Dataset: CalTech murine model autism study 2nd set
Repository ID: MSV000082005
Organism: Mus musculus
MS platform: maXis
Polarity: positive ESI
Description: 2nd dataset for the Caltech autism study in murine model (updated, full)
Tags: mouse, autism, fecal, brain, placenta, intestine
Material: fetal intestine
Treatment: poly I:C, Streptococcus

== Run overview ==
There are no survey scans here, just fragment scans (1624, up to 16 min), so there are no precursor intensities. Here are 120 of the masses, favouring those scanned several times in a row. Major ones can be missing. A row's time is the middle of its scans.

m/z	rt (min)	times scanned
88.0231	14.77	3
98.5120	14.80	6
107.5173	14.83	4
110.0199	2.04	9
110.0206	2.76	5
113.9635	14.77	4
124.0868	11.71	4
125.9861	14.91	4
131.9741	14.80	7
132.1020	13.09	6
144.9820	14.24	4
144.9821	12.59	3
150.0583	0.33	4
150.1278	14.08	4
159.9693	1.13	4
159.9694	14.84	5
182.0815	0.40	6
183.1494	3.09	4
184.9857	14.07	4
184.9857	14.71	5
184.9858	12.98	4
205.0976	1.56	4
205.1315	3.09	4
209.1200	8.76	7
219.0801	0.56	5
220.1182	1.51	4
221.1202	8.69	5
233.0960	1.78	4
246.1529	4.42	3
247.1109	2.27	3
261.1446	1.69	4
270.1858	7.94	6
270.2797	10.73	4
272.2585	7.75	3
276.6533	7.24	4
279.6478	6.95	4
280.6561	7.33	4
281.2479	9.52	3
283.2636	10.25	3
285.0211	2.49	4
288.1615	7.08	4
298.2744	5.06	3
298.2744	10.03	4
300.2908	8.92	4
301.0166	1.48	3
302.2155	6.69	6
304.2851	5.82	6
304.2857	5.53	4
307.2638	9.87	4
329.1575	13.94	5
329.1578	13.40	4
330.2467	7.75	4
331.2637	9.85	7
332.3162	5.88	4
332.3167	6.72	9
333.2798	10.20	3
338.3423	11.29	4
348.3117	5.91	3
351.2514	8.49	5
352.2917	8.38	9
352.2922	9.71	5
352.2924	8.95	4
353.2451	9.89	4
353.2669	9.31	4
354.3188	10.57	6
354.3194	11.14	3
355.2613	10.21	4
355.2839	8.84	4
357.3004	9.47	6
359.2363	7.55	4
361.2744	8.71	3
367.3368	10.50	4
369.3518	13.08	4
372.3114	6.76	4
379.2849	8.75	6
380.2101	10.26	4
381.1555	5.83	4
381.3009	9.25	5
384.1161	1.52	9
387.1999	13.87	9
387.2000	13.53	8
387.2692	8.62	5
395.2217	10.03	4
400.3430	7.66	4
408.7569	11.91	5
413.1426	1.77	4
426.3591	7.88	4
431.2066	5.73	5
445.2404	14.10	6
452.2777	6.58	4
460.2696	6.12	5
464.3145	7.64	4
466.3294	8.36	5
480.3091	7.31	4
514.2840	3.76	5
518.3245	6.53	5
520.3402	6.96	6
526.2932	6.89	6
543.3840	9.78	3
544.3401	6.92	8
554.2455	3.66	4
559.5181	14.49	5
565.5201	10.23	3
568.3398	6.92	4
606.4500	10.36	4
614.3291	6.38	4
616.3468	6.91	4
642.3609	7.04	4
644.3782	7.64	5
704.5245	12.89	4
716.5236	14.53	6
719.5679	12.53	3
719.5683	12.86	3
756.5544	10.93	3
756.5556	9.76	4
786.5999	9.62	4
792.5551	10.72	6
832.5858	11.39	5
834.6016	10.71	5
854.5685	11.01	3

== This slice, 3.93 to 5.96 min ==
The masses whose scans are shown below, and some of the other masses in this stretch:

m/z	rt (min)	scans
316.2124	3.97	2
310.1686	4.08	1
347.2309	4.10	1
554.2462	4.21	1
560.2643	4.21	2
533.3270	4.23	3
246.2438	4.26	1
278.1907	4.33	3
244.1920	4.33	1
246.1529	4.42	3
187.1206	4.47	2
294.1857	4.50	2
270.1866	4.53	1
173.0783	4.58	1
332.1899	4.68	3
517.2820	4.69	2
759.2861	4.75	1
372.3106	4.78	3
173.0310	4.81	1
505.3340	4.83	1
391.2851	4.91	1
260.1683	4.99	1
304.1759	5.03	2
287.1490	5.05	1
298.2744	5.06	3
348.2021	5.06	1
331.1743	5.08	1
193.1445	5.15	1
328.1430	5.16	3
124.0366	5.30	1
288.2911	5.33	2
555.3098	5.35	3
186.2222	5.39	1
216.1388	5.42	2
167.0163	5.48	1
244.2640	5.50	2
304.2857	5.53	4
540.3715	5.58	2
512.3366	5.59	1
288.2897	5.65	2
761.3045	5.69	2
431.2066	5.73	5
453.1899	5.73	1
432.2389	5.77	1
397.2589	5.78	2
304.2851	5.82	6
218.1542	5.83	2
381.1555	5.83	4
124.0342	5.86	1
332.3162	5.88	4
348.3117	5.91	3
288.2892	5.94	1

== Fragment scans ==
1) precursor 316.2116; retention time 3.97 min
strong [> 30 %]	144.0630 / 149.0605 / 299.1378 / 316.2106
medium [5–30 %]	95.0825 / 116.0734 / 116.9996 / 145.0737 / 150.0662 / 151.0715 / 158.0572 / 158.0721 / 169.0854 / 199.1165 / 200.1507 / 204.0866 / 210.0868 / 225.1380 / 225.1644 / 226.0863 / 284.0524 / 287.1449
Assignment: Ion formula probably C16H30NO5+. This scan alone may not settle the call.

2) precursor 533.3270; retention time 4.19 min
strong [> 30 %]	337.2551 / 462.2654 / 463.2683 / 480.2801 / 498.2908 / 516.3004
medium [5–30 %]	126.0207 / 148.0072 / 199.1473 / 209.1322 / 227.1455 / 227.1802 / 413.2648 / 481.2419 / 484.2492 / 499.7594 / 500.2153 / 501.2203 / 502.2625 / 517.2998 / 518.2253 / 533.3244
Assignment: The ion is C26H49N2O7S+. This scan alone may not settle the call.

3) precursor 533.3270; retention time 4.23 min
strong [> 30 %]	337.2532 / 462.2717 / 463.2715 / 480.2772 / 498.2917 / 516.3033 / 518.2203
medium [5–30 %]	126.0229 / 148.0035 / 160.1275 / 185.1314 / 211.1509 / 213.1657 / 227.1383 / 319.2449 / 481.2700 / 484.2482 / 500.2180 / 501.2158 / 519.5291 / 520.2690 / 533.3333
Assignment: The ion is C26H49N2O7S+.

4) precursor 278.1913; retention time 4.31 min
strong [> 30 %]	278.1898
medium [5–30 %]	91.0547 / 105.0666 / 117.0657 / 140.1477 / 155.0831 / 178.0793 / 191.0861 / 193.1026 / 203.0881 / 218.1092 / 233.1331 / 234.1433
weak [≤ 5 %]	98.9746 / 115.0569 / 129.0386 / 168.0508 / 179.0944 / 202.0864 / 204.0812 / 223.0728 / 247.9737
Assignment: The ion is C20H24N+.

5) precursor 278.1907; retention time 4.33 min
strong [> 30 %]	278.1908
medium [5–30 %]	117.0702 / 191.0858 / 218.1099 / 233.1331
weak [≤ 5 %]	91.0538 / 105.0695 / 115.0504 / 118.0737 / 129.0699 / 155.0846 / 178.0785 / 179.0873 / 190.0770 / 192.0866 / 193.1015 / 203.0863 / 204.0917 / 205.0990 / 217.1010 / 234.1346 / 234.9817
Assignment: The ion is C20H24N+. (p = 1.00). Class: Dibenzocycloheptenes.
Annotated peaks: 278.1908 = C20H24N+ precursor; 233.1331 = C18H17+; 218.1099 = C17H14+•; 193.1015 = C15H13+; 191.0858 = C15H11+; 178.0785 = C14H10+•; 155.0846 = C12H11+; 129.0699 = C10H9+; 117.0702 = C9H9+; 105.0695 = C8H9+; 91.0538 = C7H7+

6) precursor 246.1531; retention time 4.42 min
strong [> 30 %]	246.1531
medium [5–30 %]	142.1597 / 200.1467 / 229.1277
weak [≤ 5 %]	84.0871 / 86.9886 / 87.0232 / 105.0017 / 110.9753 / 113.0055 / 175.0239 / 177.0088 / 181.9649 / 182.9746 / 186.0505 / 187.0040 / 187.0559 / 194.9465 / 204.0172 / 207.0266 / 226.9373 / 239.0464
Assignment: Ion formula probably C12H24NO2S+. This scan alone may not settle the call.

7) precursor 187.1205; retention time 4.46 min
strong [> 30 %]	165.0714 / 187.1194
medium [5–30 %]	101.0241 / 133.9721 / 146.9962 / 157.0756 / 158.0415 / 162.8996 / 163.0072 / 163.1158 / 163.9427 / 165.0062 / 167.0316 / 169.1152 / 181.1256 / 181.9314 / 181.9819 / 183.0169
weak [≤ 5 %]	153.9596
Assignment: The ion is C10H16N2Na+. This ion alone may not settle the call.

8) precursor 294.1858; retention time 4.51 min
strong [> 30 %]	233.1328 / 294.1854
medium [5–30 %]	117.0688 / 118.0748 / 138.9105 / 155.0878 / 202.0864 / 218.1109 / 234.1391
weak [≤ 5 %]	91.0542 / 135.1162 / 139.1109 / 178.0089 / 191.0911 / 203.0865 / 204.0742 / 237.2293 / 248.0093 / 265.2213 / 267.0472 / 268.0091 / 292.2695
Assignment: Ion formula probably C20H24NO+. (p = 0.84).
Annotated peaks: 294.1854 = C20H24NO+ precursor; 233.1328 = C18H17+; 139.1109 = C9H15O+; 135.1162 = C10H15+; 91.0542 = C7H7+

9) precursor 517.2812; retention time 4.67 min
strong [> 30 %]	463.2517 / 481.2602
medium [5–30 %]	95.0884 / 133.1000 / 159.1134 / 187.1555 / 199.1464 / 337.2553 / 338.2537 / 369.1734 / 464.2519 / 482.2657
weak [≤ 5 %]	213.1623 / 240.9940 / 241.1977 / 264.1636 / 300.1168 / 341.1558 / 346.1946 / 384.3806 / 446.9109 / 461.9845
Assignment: Ion formula probably C26H45O8S+. This scan alone may not settle the call. (p = 0.83).
Annotated peaks: 481.2602 = C26H41O6S+; 463.2517 = C26H39O5S+; 369.1734 = C19H29O5S+; 337.2553 = C21H37OS+; 241.1977 = C15H29S+
Structure candidates for C26H44O8S [M+H]+, most likely first: CC(CCC(=O)OCCS(=O)(=O)O)C1CCC2C3C(O)CC4CC(O)CCC4(C)C3CC(O)C12C, p=16%; not listed, p=84%

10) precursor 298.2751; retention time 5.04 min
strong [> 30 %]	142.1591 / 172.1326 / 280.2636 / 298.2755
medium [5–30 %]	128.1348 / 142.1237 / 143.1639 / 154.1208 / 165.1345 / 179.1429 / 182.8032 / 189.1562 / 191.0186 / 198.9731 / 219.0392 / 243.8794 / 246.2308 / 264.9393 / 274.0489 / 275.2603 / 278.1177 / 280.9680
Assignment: The ion is C18H36NO2+. (p = 0.97).
Annotated peaks: 298.2755 = C18H36NO2+ precursor; 280.2636 = C18H34NO+; 172.1326 = C9H18NO2+; 142.1591 = C9H20N+

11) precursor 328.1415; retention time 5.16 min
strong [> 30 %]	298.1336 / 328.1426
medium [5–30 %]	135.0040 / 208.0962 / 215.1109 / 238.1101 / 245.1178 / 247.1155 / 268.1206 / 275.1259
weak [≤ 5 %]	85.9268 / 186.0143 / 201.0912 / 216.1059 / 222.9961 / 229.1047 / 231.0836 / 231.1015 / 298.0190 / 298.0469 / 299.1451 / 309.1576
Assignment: Mass differences fit C2H4O2 to 268.1206. No confident formula. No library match.

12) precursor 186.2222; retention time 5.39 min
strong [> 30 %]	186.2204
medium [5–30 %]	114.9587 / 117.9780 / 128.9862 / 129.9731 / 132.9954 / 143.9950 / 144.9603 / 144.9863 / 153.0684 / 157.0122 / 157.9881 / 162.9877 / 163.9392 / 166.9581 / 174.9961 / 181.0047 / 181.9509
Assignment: Ion formula probably C12H28N+. This scan alone may not settle the call. Some main peaks are unassigned, so the spectrum may be mixed.

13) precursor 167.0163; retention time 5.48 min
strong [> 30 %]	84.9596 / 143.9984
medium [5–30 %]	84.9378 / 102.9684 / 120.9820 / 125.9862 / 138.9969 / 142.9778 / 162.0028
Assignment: Likely manganese adduct ion: MnC6H10NO+. (p = 0.63)

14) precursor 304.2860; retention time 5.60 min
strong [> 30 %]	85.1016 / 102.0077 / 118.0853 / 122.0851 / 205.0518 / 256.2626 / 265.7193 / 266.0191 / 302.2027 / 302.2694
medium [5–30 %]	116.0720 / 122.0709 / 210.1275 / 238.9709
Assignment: By mass alone: 85.1016 C6H13+. No confident formula. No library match.

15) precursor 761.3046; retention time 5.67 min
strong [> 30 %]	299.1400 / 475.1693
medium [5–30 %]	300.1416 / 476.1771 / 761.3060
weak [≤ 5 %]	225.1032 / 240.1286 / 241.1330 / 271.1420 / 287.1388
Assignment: Ion formula probably C39H45N4O12+. (p = 0.69).
Annotated peaks: 761.3060 = C39H45N4O12+ precursor; 476.1771 = C20H30NO12+; 299.1400 = C17H19N2O3+; 225.1032 = C14H13N2O+

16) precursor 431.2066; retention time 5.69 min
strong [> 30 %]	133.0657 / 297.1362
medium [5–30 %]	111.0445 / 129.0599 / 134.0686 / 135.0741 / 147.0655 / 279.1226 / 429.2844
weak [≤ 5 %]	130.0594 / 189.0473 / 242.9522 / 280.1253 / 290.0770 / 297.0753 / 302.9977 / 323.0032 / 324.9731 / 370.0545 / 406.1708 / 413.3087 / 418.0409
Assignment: Ion formula probably C22H32NaO7+. This scan alone may not settle the call. (p = 0.72).
Annotated peaks: 279.1226 = C15H19O5+; 147.0655 = C6H11O4+; 133.0657 = C9H9O+; 111.0445 = C6H7O2+

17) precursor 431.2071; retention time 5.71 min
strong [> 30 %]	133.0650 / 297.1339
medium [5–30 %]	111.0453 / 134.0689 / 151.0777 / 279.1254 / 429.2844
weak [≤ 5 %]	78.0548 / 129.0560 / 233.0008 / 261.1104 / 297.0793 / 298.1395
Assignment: Ion C24H31O7+, likely [M+H]+ of C24H30O7; structure open. (p = 0.85). Class: Benzene and substituted derivatives. This scan alone may not settle the call.
Annotated peaks: 297.1339 = C15H21O6+; 133.0650 = C9H9O+

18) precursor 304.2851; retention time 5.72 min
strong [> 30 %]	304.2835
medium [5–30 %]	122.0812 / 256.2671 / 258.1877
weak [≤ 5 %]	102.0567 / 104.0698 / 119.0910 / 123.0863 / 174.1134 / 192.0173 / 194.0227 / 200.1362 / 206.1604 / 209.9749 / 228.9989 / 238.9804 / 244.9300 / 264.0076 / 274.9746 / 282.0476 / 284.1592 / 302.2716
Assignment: Ion formula probably C17H38NO3+.

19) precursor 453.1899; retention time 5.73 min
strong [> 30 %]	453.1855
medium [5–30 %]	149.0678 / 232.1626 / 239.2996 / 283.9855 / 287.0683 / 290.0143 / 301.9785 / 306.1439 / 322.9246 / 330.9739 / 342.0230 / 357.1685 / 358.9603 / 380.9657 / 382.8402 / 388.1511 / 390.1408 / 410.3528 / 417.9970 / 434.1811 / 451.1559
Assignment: Elutes with scan 17, and together they fit one molecule, C24H30O7, as [M+H]+ there and [M+Na]+ here. That would make the ion C24H30NaO7+.

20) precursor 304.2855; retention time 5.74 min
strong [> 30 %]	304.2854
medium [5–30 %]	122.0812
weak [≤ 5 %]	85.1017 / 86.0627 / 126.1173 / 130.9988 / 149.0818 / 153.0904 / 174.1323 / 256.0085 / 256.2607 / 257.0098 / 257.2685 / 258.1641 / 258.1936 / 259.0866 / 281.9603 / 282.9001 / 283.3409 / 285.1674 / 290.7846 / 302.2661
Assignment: Ion formula probably C17H38NO3+. (p = 0.55).
Annotated peaks: 304.2854 = C17H38NO3+ precursor; 122.0812 = C4H12NO3+; 85.1017 = C6H13+

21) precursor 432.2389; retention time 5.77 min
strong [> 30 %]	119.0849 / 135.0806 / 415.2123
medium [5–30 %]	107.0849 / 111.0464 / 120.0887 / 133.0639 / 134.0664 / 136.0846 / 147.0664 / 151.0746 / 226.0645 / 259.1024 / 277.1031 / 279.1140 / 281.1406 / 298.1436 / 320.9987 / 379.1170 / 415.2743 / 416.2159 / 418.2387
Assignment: Ion formula probably C24H34NO6+. (p = 0.55).
Annotated peaks: 415.2123 = C24H31O6+; 298.1436 = C18H20NO3+; 281.1406 = C18H19NO2+•; 151.0746 = C9H11O2+; 135.0806 = C9H11O+; 133.0639 = C9H9O+; 119.0849 = C9H11+; 107.0849 = C8H11+

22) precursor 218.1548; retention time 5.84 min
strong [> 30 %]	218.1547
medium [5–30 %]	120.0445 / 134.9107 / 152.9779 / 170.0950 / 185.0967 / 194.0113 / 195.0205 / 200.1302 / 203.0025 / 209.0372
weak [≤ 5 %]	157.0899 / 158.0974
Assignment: The ion is C14H20NO+. This scan alone may not settle the call.

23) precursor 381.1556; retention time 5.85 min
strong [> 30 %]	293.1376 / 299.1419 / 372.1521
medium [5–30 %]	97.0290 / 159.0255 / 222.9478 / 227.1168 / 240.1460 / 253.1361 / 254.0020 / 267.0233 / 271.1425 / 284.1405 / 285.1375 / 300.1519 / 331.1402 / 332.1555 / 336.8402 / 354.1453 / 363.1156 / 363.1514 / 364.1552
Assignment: Mass differences fit HCN to 354.1453. By mass alone: 97.0290 C5H5O2+. No confident formula. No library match.

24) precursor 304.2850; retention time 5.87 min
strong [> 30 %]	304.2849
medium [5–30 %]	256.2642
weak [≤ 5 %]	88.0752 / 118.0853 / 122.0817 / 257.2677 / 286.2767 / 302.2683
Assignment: [M+H]+ of C17H37NO3; a weak lead is N,N-bis(2-hydroxyethyl)tridecan-1-amine oxide, CCCCCCCCCCCCC[N+]([O-])(CCO)CCO or something close to it. (p = 0.52). Class: Organonitrogen compounds.
Annotated peaks: 304.2849 = C17H38NO3+ precursor; 256.2642 = C16H34NO+; 122.0817 = C4H12NO3+; 118.0853 = C5H12NO2+
Structure candidates for C17H37NO3 [M+H]+, most likely first: N,N-bis(2-hydroxyethyl)tridecan-1-amine oxide, CCCCCCCCCCCCC[N+]([O-])(CCO)CCO, p=40%; not listed, p=60%

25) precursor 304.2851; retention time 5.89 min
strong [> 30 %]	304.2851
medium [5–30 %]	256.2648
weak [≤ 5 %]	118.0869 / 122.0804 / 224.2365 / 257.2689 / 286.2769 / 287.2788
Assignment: Ion formula probably C17H38NO3+. This scan alone may not settle the call.

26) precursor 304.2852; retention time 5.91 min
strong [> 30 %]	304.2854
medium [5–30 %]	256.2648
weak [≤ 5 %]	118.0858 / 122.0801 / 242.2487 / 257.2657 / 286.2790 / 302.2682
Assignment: Ion formula probably C17H38NO3+. This scan alone may not settle the call.

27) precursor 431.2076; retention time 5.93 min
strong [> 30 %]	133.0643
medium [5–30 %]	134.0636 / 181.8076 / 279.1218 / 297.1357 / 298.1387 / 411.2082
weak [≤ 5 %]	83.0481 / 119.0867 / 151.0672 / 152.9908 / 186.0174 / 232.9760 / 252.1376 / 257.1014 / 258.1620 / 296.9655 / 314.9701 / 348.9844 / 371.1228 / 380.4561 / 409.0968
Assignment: Ion formula probably C24H31O7+. This scan alone may not settle the call. (p = 0.79).
Annotated peaks: 279.1218 = C15H19O5+; 133.0643 = C9H9O+

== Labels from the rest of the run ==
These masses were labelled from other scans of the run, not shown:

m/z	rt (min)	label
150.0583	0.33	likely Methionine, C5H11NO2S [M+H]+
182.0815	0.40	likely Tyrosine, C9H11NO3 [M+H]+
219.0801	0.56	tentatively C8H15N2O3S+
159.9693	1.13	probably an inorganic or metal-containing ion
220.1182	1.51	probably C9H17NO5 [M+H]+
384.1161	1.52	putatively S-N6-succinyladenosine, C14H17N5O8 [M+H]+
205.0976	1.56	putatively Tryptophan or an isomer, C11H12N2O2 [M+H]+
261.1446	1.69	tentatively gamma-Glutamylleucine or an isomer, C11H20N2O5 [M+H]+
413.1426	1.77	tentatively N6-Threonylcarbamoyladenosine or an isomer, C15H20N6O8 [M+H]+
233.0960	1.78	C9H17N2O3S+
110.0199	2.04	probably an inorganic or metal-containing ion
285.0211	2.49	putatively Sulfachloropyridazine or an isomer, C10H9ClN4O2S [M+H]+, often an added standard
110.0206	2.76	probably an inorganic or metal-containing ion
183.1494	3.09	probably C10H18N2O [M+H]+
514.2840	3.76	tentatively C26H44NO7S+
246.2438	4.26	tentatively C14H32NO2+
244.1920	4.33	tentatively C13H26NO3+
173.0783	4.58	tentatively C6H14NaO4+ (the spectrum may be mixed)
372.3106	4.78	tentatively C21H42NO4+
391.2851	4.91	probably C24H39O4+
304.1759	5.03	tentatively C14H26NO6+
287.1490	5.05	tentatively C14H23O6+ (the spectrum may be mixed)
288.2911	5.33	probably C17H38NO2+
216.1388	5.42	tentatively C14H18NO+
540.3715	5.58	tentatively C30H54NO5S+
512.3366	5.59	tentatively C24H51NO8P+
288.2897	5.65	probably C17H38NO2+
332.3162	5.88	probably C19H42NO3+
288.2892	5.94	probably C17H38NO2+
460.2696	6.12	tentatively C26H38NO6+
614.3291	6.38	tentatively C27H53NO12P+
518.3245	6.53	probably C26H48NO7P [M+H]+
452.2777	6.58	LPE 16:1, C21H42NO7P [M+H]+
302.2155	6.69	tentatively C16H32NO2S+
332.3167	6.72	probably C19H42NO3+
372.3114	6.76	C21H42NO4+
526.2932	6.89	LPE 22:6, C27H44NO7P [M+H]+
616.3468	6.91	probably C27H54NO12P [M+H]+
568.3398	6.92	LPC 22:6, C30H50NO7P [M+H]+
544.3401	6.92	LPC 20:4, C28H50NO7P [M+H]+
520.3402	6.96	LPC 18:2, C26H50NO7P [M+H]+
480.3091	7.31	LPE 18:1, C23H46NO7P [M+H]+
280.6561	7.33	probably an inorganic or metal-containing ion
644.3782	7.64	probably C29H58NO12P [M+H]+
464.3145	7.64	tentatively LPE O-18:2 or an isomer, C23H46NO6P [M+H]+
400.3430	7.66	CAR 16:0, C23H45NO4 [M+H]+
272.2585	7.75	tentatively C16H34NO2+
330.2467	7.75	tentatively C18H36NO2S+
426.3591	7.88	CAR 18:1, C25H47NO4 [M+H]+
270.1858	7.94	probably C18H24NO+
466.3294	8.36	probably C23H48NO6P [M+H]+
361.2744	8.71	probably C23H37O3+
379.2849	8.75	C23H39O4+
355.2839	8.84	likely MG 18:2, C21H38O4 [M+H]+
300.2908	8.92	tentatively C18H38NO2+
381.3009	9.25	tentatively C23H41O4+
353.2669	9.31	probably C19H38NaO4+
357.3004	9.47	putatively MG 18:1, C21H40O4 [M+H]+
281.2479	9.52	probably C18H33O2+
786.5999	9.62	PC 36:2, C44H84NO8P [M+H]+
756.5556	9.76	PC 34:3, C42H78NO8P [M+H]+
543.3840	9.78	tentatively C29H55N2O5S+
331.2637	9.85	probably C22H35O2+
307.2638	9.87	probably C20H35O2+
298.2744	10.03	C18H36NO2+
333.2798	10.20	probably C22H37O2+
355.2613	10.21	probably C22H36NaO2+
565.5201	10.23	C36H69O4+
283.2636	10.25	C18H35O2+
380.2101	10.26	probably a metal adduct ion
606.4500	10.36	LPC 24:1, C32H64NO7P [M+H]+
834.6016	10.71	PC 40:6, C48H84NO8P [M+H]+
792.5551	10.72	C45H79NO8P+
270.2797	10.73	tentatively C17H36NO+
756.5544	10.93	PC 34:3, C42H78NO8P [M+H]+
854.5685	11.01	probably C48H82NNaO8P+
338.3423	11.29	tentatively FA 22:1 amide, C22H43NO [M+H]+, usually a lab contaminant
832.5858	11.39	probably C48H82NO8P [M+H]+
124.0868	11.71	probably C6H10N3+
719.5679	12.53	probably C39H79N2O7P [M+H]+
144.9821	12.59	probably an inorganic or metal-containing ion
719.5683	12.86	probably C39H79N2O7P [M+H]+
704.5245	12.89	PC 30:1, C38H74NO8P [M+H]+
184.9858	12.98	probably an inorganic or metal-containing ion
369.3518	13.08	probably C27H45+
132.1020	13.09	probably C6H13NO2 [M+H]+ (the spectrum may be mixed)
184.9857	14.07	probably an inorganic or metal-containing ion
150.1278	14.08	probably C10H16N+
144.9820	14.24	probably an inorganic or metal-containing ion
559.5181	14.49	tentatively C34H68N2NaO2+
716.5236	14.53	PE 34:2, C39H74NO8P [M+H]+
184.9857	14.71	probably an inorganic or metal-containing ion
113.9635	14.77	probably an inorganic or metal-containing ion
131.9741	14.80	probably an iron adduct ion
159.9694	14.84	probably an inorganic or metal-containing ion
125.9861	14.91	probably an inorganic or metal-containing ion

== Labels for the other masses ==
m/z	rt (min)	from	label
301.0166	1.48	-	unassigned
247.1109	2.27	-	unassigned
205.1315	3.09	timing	probably [M+Na]+ of the molecule that gives 183.1494 (C10H18N2O)
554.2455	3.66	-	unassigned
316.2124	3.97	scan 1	tentatively C16H30NO5+
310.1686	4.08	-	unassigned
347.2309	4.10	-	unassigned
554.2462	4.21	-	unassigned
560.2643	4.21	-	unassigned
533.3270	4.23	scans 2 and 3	probably C26H49N2O7S+
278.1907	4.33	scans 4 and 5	probably C20H24N+
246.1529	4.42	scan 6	tentatively C12H24NO2S+
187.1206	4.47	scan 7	probably C10H16N2Na+
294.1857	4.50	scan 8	tentatively C20H24NO+
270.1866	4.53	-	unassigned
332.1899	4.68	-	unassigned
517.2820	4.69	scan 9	tentatively C26H45O8S+
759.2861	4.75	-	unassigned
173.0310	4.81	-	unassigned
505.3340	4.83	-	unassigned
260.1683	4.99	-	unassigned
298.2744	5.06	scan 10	C18H36NO2+
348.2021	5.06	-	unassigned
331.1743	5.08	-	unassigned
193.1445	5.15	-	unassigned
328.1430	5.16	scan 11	unassigned
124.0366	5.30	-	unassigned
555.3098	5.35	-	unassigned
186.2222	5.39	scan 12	tentatively C12H28N+ (the spectrum may be mixed)
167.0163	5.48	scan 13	probably a manganese adduct ion
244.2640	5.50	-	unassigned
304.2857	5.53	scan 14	unassigned
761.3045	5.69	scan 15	tentatively C39H45N4O12+
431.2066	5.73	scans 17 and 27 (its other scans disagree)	probably C24H30O7 [M+H]+
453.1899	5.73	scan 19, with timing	probably [M+Na]+ of the molecule that gives 431.2066 (C24H30O7)
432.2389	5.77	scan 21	tentatively C24H34NO6+
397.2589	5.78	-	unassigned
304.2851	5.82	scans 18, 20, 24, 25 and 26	tentatively N,N-bis(2-hydroxyethyl)tridecan-1-amine oxide or an isomer, C17H37NO3 [M+H]+, usually a lab contaminant
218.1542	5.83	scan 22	probably C14H20NO+
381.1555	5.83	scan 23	unassigned
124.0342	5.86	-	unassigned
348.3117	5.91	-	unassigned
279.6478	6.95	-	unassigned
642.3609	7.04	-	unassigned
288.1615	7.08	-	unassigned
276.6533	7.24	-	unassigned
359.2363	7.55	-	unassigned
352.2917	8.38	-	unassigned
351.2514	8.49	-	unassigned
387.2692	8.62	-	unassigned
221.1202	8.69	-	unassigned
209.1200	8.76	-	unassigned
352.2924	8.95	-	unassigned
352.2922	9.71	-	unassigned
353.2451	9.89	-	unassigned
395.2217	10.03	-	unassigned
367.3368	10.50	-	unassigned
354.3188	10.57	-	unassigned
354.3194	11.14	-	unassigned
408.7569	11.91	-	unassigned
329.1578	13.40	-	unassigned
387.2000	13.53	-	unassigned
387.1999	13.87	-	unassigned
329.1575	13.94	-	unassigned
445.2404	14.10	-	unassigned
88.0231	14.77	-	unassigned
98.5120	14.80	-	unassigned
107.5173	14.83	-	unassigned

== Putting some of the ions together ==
- At 3.09 min, 2 masses probably come from one molecule, C10H18N2O: 183.1494 [M+H]+ and 205.1315 [M+Na]+.
- At 5.73 min, 2 masses probably come from one molecule, C24H30O7: 431.2066 [M+H]+ and 453.1899 [M+Na]+.